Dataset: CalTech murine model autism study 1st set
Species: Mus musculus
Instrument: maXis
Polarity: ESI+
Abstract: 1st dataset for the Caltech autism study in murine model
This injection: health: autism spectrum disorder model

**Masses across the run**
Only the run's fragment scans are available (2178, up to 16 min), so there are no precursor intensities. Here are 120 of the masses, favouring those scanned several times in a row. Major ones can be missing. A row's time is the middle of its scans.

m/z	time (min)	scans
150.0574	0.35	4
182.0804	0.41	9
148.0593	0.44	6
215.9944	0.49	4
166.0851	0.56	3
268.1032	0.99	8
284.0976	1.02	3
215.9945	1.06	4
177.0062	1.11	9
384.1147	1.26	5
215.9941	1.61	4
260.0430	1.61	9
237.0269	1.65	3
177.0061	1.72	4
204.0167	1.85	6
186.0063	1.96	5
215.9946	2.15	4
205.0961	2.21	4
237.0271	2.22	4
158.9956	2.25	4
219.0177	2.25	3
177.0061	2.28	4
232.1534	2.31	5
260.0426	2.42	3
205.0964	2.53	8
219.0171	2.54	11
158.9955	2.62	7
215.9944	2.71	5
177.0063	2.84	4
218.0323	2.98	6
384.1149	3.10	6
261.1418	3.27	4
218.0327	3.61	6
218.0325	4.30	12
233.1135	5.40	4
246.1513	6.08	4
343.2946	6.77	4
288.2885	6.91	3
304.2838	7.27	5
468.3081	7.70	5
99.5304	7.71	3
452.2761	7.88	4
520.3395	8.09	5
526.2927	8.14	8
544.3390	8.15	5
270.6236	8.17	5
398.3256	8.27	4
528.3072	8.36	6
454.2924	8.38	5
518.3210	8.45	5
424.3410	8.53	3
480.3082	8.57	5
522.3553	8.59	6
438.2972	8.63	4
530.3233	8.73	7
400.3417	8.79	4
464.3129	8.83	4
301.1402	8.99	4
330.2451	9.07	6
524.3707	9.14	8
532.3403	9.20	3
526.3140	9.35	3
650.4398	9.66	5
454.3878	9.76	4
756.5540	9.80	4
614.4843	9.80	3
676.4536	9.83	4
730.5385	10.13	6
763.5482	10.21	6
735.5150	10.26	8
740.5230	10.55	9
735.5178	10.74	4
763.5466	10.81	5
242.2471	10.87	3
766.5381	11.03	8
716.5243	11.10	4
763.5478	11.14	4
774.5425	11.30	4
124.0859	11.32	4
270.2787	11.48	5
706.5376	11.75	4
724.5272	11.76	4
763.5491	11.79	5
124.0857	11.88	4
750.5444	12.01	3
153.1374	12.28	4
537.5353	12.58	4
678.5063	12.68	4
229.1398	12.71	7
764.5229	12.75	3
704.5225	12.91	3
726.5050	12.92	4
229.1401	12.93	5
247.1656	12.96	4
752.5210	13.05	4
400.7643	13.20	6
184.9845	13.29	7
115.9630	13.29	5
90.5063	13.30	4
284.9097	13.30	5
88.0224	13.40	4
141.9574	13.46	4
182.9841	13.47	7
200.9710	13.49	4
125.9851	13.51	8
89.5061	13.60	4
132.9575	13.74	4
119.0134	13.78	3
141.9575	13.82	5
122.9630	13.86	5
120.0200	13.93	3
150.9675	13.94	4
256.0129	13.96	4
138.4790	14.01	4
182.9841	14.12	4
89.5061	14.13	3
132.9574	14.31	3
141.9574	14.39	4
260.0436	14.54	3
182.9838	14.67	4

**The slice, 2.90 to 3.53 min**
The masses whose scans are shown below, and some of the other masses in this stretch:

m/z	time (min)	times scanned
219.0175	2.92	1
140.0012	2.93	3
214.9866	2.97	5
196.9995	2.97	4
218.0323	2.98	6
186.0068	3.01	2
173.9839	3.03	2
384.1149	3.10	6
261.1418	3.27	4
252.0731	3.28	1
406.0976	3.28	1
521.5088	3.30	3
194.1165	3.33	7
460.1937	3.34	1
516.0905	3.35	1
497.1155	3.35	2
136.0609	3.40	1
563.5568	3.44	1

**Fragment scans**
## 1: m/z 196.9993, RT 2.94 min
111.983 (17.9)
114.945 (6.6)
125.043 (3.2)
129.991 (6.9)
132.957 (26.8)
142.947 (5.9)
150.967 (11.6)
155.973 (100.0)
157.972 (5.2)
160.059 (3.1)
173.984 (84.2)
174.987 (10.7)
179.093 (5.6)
Likely inorganic or metal-containing ion. Confidence 0.80.

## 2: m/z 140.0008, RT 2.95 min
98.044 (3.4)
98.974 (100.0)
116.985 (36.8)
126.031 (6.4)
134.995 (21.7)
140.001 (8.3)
Best ion formula, uncertain: C2H6NO4S+. Confidence 0.81.
Fragment ions:
140.001: precursor
98.974: H3O4S+ (C2H3N lost)

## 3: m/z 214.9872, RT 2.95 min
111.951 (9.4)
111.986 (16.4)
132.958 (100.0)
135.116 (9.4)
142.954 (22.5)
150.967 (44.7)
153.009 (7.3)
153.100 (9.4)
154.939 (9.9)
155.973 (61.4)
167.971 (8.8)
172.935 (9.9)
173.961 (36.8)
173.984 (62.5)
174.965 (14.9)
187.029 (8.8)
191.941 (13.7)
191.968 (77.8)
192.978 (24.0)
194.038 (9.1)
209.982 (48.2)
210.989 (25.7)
Likely inorganic or metal-containing ion. Confidence 0.80.

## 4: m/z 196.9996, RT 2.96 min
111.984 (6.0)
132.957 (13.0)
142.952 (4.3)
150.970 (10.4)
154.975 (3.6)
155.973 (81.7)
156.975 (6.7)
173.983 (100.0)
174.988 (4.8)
Likely inorganic or metal-containing ion. Confidence 0.80.

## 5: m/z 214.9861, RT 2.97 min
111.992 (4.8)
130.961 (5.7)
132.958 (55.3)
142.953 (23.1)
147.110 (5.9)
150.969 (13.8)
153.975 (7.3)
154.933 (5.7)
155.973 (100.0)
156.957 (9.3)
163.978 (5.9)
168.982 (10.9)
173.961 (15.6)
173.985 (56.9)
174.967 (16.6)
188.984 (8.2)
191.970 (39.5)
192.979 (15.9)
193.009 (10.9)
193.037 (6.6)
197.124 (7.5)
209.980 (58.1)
Likely inorganic or metal-containing ion. Confidence 0.80.

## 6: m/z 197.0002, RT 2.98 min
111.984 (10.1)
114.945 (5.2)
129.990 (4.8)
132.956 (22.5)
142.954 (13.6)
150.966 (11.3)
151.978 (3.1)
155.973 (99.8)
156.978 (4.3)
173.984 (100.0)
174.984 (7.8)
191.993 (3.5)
Likely inorganic or metal-containing ion. Confidence 0.80.

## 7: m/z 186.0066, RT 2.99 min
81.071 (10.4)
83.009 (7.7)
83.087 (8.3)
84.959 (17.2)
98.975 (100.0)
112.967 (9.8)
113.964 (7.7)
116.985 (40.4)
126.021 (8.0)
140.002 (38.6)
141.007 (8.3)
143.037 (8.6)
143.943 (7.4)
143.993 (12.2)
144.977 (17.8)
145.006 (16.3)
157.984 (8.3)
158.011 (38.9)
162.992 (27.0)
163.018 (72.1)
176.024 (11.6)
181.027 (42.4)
Reads as calcium adduct ion (CaC6H7N2ONa+). This scan alone may not settle the call. Confidence 0.89.

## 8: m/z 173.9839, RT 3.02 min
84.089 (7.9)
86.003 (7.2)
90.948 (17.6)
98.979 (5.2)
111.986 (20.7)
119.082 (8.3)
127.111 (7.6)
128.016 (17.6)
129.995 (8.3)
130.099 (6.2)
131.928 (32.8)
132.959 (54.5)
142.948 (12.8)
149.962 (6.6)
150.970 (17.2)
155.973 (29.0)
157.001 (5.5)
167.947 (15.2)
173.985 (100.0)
Best ion formula, uncertain: C5H4NO4S+. This scan alone may not settle the call.

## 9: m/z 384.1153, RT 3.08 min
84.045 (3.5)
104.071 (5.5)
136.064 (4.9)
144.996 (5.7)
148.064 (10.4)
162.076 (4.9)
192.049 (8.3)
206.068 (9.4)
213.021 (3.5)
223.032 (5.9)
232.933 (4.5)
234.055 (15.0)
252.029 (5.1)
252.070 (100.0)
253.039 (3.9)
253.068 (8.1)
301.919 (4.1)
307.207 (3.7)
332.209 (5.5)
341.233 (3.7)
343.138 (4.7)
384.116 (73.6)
[M+H]+ of C14H17N5O8, probably S-N6-succinyladenosine, O=C(O)CC(Nc1ncnc2c1ncn2C1OC(CO)C(O)C1O)C(=O)O. Confidence 0.77. Class: Purine nucleosides.
Fragment ions:
384.116: precursor
104.071: C4H10NO2+
Candidates for C14H17N5O8 [M+H]+, with the chance of each:
77% S-N6-succinyladenosine, O=C(O)CC(Nc1ncnc2c1ncn2C1OC(CO)C(O)C1O)C(=O)O
23% other

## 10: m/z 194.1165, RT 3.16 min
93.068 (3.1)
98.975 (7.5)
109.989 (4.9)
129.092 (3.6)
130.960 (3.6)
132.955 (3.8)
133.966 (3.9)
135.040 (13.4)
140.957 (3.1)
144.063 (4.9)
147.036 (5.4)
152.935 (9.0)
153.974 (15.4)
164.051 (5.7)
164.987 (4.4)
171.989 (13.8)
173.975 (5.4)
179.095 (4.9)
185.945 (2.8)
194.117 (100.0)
Best ion formula, uncertain: C11H16NO2+. This scan alone may not settle the call.

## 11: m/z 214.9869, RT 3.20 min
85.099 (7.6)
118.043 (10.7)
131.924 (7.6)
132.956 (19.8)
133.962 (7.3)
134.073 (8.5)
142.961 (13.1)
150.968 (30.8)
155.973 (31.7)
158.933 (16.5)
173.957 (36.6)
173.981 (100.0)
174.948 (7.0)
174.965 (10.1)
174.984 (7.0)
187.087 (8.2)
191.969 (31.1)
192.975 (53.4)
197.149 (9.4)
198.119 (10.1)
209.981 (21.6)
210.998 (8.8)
Likely inorganic or metal-containing ion. Confidence 0.80.

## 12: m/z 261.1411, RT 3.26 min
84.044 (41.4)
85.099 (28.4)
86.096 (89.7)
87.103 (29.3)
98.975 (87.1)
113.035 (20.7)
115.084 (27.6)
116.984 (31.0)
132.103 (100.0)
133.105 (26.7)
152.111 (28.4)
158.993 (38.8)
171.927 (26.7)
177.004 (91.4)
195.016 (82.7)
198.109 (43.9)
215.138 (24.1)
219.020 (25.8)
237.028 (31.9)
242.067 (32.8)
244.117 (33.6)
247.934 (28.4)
Unassigned.

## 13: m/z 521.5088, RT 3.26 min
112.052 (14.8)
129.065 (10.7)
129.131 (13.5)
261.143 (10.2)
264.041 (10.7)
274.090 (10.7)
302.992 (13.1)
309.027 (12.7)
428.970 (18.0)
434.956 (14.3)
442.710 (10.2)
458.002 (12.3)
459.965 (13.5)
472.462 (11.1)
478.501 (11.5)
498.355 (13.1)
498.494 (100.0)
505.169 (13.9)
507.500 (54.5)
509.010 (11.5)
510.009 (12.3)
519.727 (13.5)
Losses from the precursor: HNCO to 478.501.

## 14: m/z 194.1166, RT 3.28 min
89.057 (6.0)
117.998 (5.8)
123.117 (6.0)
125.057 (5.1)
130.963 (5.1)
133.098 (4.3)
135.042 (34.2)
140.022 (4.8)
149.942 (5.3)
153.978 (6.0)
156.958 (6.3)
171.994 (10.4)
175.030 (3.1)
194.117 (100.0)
Best ion formula, uncertain: C11H16NO2+.

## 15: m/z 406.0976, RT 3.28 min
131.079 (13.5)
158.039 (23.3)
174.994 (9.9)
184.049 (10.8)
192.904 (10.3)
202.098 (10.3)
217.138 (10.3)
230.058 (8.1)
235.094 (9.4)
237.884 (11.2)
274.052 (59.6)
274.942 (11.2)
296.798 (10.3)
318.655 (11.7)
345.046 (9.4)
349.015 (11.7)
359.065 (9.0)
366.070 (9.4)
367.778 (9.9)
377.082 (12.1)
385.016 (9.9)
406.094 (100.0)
Best ion formula, uncertain: C14H17N5NaO8+. This ion alone may not settle the call.

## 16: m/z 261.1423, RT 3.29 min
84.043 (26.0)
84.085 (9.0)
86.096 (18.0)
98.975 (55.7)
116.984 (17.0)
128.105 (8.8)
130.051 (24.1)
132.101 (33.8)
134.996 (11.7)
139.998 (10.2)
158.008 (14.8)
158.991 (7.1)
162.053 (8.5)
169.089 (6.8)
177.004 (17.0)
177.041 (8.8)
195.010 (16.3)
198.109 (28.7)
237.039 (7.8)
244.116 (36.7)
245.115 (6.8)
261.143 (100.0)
Best ion formula, uncertain: C11H21N2O5+. This scan alone may not settle the call.

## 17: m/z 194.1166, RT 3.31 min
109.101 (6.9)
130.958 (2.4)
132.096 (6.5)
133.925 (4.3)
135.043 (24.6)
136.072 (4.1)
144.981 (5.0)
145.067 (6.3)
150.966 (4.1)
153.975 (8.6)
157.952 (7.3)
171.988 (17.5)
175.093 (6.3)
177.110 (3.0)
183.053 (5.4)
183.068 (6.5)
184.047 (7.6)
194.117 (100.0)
Best ion formula, uncertain: C11H16NO2+.

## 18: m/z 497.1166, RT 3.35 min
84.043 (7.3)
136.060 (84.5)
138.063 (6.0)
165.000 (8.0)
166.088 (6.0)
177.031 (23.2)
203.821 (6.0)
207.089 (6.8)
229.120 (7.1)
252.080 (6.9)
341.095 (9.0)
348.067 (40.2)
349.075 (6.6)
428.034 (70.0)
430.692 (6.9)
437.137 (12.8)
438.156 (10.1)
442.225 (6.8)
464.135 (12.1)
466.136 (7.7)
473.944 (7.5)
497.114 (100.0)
Ion C18H22N6O9P+, likely [M+H]+ of C18H21N6O9P; structure open. Confidence 0.75. Class: Purine nucleotides.
Fragment ions:
497.114: precursor
84.043: C4H6NO+
Candidates for C18H21N6O9P [M+H]+, with the chance of each:
43% 2-Amino-3-hydroxy-4-methylbenzoyl-AMP, Cc1ccc(C(=O)OP(=O)(O)OCC2OC(n3cnc4c(N)ncnc43)C(O)C2O)c(N)c1O
8% Cc1ncc(COP(=O)(O)OC2C(CO)OC(n3cnc4c(N)ncnc43)C2O)c(C=O)c1O
49% other

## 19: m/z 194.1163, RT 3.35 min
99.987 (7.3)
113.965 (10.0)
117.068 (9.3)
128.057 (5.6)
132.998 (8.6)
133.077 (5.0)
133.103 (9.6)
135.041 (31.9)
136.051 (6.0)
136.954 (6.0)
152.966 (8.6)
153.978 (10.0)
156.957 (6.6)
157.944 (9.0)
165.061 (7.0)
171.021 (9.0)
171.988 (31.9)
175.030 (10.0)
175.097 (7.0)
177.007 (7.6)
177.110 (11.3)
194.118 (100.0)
The ion is C11H16NO2+. This scan alone may not settle the call.

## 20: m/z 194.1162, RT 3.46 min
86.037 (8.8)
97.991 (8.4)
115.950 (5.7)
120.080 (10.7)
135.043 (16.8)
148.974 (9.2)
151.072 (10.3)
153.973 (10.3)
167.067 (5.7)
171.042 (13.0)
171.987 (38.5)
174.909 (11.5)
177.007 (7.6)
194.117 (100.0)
Best ion formula, uncertain: C11H16NO2+. This scan alone may not settle the call.

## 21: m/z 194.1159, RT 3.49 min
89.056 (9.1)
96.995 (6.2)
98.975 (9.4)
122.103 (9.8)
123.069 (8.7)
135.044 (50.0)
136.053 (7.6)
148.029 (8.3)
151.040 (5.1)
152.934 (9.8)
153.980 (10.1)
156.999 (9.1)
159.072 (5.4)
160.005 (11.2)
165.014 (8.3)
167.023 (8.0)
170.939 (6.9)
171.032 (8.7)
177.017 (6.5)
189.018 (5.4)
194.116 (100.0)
Best ion formula, uncertain: C11H16NO2+. This scan alone may not settle the call.

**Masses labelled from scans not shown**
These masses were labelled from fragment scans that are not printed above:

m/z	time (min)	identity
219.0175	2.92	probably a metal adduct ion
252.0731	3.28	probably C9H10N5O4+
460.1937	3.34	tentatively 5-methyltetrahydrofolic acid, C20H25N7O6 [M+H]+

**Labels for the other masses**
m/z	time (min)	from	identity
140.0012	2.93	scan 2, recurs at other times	tentatively C2H6NO4S+ (perhaps background, or a peak's tail)
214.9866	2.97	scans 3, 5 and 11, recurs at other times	probably an inorganic or metal-containing ion (perhaps background, or a peak's tail)
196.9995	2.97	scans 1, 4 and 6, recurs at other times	probably an inorganic or metal-containing ion (perhaps background, or a peak's tail)
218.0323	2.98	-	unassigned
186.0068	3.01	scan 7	probably a calcium adduct ion
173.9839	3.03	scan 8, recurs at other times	tentatively C5H4NO4S+ (perhaps background, or a peak's tail)
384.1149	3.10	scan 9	likely S-N6-succinyladenosine, C14H17N5O8 [M+H]+
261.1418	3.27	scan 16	tentatively C11H21N2O5+
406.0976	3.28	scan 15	tentatively C14H17N5NaO8+
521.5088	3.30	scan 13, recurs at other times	unassigned (perhaps background, or a peak's tail)
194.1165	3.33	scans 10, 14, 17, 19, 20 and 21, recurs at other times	tentatively C11H16NO2+ (perhaps background, or a peak's tail)
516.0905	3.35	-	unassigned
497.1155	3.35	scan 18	probably C18H21N6O9P [M+H]+
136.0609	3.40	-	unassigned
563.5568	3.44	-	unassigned